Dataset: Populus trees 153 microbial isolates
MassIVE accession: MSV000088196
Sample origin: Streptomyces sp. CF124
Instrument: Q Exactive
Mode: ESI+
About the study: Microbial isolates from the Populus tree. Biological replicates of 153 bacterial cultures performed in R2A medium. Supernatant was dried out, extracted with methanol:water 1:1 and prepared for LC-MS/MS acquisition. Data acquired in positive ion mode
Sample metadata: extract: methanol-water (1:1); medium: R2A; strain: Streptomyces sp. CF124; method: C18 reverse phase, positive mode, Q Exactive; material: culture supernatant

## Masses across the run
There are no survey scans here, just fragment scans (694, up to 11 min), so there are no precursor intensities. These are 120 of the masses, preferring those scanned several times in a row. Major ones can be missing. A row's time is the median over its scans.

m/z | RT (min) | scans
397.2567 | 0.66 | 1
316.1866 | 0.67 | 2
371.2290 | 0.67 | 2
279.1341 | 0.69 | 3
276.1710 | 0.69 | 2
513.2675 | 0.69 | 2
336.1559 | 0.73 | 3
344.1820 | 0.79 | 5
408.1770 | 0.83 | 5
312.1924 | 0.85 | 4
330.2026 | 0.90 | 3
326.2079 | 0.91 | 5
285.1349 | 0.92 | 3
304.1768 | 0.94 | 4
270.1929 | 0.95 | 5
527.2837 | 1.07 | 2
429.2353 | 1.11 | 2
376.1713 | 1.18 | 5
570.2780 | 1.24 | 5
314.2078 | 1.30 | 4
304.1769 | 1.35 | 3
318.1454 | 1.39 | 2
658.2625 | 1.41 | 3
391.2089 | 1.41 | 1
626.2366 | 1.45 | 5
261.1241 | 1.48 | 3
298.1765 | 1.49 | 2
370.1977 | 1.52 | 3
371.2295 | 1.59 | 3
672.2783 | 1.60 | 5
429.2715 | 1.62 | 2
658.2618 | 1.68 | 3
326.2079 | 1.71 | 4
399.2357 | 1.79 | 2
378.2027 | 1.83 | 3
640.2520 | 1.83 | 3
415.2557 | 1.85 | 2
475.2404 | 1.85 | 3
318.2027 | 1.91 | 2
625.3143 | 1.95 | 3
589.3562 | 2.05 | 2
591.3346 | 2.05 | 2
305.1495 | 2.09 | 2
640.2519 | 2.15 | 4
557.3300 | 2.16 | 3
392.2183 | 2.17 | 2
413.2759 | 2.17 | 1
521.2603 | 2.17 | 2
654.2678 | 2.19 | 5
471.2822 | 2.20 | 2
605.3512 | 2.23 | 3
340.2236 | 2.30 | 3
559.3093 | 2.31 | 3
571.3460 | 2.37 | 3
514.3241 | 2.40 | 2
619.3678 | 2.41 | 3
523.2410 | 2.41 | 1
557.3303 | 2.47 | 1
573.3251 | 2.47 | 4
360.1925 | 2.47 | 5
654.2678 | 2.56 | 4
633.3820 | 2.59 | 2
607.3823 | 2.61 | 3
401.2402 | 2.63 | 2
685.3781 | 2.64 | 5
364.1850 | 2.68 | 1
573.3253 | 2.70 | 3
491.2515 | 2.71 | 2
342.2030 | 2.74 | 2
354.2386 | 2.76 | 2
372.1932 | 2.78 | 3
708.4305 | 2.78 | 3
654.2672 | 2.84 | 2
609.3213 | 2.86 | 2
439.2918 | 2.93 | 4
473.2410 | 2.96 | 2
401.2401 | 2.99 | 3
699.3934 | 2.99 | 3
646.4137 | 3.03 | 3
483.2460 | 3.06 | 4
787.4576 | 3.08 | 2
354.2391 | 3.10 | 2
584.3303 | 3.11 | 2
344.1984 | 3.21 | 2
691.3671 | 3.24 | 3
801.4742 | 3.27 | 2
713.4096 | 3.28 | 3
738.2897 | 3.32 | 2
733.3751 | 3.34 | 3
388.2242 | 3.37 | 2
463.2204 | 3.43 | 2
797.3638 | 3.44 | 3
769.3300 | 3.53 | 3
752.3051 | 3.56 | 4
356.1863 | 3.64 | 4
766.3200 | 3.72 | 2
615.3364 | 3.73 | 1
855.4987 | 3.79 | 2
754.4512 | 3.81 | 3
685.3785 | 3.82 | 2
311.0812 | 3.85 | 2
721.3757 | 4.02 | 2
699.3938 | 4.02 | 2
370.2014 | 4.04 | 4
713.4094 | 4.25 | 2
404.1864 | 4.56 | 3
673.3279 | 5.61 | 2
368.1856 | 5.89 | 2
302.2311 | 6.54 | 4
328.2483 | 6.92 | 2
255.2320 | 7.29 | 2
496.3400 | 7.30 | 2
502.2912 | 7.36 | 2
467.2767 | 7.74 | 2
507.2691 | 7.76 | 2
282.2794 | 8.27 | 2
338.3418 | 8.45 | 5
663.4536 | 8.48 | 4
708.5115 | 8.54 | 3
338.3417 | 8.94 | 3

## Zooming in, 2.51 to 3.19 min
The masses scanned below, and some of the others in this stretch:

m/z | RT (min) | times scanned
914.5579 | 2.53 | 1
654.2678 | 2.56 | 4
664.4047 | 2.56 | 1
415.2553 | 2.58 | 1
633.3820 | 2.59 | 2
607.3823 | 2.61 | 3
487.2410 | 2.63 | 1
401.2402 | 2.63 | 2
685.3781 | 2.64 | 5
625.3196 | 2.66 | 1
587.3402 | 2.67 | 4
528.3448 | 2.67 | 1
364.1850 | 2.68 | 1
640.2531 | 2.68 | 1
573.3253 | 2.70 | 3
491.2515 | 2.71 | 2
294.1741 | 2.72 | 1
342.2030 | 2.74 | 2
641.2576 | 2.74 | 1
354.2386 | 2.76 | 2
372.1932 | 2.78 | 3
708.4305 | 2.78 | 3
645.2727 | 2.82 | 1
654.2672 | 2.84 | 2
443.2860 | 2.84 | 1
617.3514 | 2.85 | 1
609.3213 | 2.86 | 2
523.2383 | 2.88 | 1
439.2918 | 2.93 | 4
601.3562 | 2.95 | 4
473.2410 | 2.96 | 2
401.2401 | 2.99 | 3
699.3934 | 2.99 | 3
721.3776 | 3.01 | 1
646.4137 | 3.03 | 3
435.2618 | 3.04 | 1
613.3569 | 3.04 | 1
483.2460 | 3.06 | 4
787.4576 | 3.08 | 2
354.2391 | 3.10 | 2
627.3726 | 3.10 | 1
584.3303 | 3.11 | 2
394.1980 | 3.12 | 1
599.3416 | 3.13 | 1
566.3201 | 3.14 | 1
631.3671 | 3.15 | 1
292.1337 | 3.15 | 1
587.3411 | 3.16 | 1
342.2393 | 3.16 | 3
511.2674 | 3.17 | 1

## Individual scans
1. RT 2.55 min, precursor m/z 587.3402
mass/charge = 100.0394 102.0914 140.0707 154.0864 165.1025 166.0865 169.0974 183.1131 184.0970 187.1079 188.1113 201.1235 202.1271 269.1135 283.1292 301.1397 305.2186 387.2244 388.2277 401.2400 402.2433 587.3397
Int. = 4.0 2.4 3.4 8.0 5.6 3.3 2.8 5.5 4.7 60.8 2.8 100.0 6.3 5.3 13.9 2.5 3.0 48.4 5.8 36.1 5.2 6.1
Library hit: desmethylenylnocardamine; C26H46N6O9; [M+H]+; O=C1CCC(=O)N(O)CCCCCNC(=O)CCC(=O)N(O)CCCCNC(=O)CCC(=O)N(O)CCCCCN1.

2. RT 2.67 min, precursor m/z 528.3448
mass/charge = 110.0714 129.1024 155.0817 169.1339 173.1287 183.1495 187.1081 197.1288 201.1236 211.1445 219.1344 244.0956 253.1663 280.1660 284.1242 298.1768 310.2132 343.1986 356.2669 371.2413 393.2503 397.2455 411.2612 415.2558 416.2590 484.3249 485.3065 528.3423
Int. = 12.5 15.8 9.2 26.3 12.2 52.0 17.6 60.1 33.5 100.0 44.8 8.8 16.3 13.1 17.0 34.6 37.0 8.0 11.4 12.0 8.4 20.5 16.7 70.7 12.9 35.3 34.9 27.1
By mass alone: 173.1287 C8H17N2O2+, 169.1339 C9H17N2O+, 155.0817 C7H11N2O2+, 129.1024 C6H13N2O+, 110.0714 C5H8N3+. Formula: undetermined. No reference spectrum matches.

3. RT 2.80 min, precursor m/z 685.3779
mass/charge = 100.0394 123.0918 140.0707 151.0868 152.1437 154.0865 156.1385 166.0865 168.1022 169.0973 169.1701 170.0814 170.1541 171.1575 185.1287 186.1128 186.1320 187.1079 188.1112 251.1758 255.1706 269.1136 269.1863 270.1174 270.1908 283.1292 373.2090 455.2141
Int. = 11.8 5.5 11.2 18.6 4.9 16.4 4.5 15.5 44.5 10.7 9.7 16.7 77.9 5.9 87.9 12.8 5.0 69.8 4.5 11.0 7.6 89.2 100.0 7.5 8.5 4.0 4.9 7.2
By mass alone: 170.1541 C10H20NO+, 170.0814 C8H12NO3+, 154.0865 C8H12NO2+, 151.0868 C8H11N2O+, 100.0394 C4H6NO2+. Tentative formulas, best first: C31H53N6O11+, score 0.26. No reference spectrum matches.

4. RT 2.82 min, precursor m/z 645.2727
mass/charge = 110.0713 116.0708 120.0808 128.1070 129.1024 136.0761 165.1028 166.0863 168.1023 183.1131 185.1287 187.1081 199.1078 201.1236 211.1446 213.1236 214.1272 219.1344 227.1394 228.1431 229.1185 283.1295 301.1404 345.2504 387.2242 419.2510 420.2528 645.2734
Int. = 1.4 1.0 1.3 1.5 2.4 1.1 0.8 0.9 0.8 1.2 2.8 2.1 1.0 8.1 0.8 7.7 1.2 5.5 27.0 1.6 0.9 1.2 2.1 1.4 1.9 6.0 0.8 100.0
By mass alone: 129.1024 C6H13N2O+, 128.1070 C7H14NO+, 110.0713 C5H8N3+. Formula: undetermined. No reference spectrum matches.

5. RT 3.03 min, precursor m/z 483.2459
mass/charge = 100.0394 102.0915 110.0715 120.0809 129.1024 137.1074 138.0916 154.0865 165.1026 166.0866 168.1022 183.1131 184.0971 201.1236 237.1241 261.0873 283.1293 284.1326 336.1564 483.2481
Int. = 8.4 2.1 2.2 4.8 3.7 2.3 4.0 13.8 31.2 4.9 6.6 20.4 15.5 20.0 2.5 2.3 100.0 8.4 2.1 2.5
Ion formula probably C22H35N4O8+. (p = 0.57)

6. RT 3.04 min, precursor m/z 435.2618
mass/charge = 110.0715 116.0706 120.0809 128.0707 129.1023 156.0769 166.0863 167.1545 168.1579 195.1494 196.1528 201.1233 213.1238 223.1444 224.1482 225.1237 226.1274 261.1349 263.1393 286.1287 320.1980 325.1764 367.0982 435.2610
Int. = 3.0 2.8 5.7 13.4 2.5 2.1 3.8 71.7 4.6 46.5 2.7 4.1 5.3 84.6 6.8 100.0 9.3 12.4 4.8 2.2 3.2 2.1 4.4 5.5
Likely formula C22H34N4O5 ([M+H]+, ion C22H35N4O5+). (p = 0.81)

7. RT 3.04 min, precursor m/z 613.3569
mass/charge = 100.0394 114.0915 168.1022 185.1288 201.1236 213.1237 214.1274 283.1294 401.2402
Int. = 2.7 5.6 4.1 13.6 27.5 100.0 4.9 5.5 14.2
Likely formula C28H48N6O9 ([M+H]+, ion C28H49N6O9+). (p = 0.89)

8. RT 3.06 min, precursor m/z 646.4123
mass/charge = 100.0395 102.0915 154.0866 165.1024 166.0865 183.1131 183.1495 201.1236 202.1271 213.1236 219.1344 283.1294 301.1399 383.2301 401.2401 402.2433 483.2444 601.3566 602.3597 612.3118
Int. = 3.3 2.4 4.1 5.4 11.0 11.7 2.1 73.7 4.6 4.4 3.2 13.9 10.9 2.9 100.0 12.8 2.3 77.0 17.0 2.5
Mass differences fit C2H7N to 601.3566. Likely formula C29H55N7O9 ([M+H]+, ion C29H56N7O9+). (p = 0.72)

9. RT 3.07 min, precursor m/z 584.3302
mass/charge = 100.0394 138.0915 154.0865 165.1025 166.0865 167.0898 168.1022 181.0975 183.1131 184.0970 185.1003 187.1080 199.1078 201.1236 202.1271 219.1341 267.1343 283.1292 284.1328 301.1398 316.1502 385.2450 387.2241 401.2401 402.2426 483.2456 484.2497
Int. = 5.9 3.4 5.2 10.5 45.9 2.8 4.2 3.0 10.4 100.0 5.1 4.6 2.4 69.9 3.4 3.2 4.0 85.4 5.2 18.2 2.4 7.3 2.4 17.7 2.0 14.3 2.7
Likely formula C27H45N5O9 ([M+H]+, ion C27H46N5O9+). (p = 0.78)

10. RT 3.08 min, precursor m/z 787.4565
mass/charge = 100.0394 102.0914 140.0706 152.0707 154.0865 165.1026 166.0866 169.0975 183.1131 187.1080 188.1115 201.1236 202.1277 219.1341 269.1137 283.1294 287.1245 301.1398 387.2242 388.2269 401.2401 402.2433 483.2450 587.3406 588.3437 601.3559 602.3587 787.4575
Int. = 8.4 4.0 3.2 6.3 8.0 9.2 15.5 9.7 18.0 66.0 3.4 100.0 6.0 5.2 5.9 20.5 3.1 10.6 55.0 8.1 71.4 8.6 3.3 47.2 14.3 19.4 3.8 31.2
By mass alone: 169.0975 C8H13N2O2+, 166.0866 C9H12NO2+, 165.1026 C9H13N2O+, 154.0865 C8H12NO2+, 100.0394 C4H6NO2+. Formula: undetermined. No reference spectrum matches.

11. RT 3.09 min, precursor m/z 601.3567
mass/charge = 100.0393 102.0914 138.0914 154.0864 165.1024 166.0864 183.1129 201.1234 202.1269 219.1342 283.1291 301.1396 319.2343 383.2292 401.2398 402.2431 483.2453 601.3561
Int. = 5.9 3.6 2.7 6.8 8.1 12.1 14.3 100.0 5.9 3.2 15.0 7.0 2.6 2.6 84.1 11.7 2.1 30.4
Level 2: deferrioxamine E | C27H48N6O9 | [M+H]+ | O=C1CCC(=O)N(O)CCCCCNC(=O)CCC(=O)N(O)CCCCCNC(=O)CCC(=O)N(O)CCCCCN1

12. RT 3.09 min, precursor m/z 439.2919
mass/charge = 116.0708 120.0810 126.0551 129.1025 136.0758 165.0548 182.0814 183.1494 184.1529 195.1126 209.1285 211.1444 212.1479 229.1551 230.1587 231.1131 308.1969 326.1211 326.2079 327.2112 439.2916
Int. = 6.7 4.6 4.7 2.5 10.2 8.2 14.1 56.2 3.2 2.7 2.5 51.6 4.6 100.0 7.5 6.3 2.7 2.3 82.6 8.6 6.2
Likely formula C22H38N4O5 ([M+H]+, ion C22H39N4O5+). (p = 0.98).
Candidates for C22H38N4O5 [M+H]+, with the chance of each: CC(C)CC(N)C(=O)N1CCCC1C(=O)N1CCCC1C(=O)NC(CC(C)C)C(=O)O: 0.09; CCC(C)C(N)C(=O)N1CCCC1C(=O)N1CCCC1C(=O)NC(CC(C)C)C(=O)O (in silico): 0.07; CCC(C)C(NC(=O)C1CCCN1C(=O)C1CCCN1C(=O)C(N)CC(C)C)C(=O)O (in silico): 0.04; CCC(C)C(N)C(=O)N1CCCC1C(=O)N1CCCC1C(=O)NC(C(=O)O)C(C)CC (in silico): 0.04; not listed: 0.76

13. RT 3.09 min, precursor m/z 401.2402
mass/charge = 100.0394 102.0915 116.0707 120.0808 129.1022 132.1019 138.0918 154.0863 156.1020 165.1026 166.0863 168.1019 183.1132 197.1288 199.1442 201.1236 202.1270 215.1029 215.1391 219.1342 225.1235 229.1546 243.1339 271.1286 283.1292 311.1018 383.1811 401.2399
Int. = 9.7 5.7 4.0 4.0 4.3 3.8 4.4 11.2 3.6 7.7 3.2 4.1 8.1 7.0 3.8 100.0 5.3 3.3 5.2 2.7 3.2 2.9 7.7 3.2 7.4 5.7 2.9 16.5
Ion formula C18H33N4O6+; adduct and structure open. (p = 1.00) Likely class: Macrolactams.

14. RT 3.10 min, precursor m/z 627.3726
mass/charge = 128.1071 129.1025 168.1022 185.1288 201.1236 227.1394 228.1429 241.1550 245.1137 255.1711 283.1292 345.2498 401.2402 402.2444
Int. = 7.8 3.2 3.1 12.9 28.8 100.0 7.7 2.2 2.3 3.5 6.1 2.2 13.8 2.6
By mass alone: 128.1071 C7H14NO+. Formula: undetermined. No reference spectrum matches.

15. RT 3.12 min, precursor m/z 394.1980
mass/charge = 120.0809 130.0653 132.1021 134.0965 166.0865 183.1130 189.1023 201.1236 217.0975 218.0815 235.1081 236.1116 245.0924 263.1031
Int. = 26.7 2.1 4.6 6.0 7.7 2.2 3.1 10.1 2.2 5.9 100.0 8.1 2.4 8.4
Likely formula C19H27N3O6 ([M+H]+, ion C19H28N3O6+). (p = 1.00).
Candidates for C19H27N3O6 [M+H]+, with the chance of each: Asp-Phe-Leu, CC(C)CC(NC(=O)C(Cc1ccccc1)NC(=O)C(N)CC(=O)O)C(=O)O: 0.11; Asp-Phe-Ile, CCC(C)C(NC(=O)C(Cc1ccccc1)NC(=O)C(N)CC(=O)O)C(=O)O: 0.08; not listed: 0.81

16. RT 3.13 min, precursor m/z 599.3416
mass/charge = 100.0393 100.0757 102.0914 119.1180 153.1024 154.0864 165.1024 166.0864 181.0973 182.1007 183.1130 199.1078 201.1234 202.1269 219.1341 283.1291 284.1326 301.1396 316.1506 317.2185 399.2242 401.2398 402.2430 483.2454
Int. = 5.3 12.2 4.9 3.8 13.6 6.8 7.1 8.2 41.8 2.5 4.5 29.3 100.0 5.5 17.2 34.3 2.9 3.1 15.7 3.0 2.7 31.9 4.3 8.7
Likely formula C27H46N6O9 ([M+H]+, ion C27H47N6O9+). (p = 0.88).
Candidates for C27H46N6O9 [M+H]+, with the chance of each: O=C1CCC(=O)N(O)CCCCCNC(=O)CCC(=O)N(O)CCCCCNC(=O)CCC(=O)N(O)CCCC=CN1 (in silico): 0.15; not listed: 0.85

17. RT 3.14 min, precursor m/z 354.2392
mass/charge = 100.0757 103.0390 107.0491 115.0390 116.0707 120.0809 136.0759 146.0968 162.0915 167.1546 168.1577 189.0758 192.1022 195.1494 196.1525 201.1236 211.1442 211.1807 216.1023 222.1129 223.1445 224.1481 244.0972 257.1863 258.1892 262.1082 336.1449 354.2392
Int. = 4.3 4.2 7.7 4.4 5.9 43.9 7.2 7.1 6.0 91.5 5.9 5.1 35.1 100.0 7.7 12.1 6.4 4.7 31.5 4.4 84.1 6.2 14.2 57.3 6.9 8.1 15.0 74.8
Likely formula C18H31N3O4 ([M+H]+, ion C18H32N3O4+). (p = 0.83)

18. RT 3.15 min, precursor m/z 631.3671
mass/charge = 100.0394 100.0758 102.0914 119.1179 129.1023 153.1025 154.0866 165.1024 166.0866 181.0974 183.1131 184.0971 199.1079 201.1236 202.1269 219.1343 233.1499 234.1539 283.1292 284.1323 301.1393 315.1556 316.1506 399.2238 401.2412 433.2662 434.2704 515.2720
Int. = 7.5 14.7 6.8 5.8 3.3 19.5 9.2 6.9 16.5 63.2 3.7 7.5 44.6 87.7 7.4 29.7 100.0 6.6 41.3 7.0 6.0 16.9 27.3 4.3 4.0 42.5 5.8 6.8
Ion formula probably C28H51N6O10+. This ion alone may not settle the call. (p = 0.63)

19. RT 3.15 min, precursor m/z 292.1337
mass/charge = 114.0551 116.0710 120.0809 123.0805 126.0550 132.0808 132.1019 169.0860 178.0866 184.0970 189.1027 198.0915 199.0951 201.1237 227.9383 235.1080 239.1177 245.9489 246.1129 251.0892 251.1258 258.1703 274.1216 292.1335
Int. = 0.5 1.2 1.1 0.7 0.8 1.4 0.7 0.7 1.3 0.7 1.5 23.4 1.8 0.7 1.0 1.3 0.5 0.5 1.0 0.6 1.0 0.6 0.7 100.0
By mass alone: 132.0808 C9H10N+, 116.0710 C5H10NO2+. Tentative formulas, best first: C19H18NO2+, score 0.87. If right, neutral C19H17NO2, [M+H]+. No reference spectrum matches.

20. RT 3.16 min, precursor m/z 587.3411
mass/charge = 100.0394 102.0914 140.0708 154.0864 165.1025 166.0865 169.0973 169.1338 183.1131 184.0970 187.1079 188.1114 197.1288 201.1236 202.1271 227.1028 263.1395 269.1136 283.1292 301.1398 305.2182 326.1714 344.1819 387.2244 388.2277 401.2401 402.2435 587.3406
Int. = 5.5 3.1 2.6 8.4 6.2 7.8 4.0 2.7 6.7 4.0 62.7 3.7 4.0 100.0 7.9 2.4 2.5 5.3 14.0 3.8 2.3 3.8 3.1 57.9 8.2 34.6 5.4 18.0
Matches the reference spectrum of desmethylenylnocardamine. Formula C26H46N6O9, ion [M+H]+, structure O=C1CCC(=O)N(O)CCCCCNC(=O)CCC(=O)N(O)CCCCNC(=O)CCC(=O)N(O)CCCCCN1.

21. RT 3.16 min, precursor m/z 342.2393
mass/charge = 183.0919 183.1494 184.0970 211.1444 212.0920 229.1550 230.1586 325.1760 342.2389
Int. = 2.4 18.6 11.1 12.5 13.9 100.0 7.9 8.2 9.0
[M+H]+ of C17H31N3O4: diprotin A, CCC(C)C(N)C(=O)N1CCCC1C(=O)NC(C(=O)O)C(C)CC, or an isomer much like it. (p = 0.95).
Candidates for C17H31N3O4 [M+H]+, with the chance of each: diprotin A, CCC(C)C(N)C(=O)N1CCCC1C(=O)NC(C(=O)O)C(C)CC: 0.19; Leu-Pro-Ile, CCC(C)C(NC(=O)C1CCCN1C(=O)C(N)CC(C)C)C(=O)O: 0.07; Ile-Pro-Leu, CCC(C)C(N)C(=O)N1CCCC1C(=O)NC(CC(C)C)C(=O)O: 0.06; Leu-Pro-Leu, CC(C)CC(N)C(=O)N1CCCC1C(=O)NC(CC(C)C)C(=O)O: 0.05; not listed: 0.63

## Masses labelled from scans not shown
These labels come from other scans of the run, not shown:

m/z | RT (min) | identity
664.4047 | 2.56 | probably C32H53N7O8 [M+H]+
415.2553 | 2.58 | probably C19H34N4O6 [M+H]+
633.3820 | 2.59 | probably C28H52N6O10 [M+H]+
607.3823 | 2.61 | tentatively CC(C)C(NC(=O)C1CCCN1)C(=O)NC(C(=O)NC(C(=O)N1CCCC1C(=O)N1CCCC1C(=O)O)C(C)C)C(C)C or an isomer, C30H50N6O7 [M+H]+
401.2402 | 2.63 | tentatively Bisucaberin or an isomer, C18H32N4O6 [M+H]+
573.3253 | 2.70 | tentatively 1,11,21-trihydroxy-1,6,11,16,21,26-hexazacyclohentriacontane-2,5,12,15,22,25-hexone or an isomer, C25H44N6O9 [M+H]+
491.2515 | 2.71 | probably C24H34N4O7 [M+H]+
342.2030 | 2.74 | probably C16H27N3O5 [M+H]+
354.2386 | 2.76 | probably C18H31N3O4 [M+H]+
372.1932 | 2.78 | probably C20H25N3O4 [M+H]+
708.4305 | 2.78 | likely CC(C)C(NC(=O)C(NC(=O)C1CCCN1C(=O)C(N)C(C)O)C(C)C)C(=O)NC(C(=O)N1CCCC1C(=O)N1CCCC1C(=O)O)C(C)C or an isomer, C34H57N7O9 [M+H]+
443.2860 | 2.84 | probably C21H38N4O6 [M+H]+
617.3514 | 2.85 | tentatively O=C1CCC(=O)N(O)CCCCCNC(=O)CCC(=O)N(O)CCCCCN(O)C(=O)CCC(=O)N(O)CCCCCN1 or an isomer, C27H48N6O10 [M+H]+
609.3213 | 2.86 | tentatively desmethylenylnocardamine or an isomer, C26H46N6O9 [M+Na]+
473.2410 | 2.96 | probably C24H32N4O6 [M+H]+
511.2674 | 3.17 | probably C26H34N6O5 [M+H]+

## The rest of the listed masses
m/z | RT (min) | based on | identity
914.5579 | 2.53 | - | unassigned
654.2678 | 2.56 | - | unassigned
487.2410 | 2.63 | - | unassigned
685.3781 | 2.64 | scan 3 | unassigned
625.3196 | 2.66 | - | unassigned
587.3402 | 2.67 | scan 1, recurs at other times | putatively desmethylenylnocardamine, C26H46N6O9 [M+H]+ (perhaps background, or a peak's tail)
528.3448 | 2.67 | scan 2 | unassigned
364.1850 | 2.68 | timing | probably [M+Na]+ of the molecule that gives 342.2030 (C16H27N3O5)
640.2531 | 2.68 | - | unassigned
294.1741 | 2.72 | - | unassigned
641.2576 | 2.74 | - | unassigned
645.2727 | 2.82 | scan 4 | unassigned
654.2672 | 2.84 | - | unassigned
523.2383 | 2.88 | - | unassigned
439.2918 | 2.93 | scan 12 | probably C22H38N4O5 [M+H]+
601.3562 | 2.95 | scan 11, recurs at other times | putatively deferrioxamine E, C27H48N6O9 [M+H]+ (perhaps background, or a peak's tail)
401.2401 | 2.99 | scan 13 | C18H33N4O6+
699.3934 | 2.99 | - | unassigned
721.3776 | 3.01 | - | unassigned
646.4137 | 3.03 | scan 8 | probably C29H55N7O9 [M+H]+
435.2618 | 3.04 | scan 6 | probably C22H34N4O5 [M+H]+
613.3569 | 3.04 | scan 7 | probably C28H48N6O9 [M+H]+
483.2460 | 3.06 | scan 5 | tentatively C22H35N4O8+
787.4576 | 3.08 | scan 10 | unassigned
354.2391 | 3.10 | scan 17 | probably C18H31N3O4 [M+H]+
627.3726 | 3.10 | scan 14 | unassigned
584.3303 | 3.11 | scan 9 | probably C27H45N5O9 [M+H]+
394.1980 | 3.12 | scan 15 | probably C19H27N3O6 [M+H]+
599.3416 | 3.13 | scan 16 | probably C27H46N6O9 [M+H]+
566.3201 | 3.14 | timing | probably [M+H-H2O]+ of the molecule that gives 584.3303 (C27H45N5O9)
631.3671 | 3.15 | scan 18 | tentatively C28H51N6O10+
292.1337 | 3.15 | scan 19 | unassigned
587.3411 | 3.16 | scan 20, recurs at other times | putatively desmethylenylnocardamine, C26H46N6O9 [M+H]+ (perhaps background, or a peak's tail)
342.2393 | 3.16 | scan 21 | diprotin A or an isomer, C17H31N3O4 [M+H]+

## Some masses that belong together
- At 2.74 min, 2 masses probably come from one molecule, C16H27N3O5: 342.2030 [M+H]+ and 364.1850 [M+Na]+.
- At 3.11 min, 2 masses probably come from one molecule, C27H45N5O9: 584.3303 [M+H]+ and 566.3201 [M+H-H2O]+.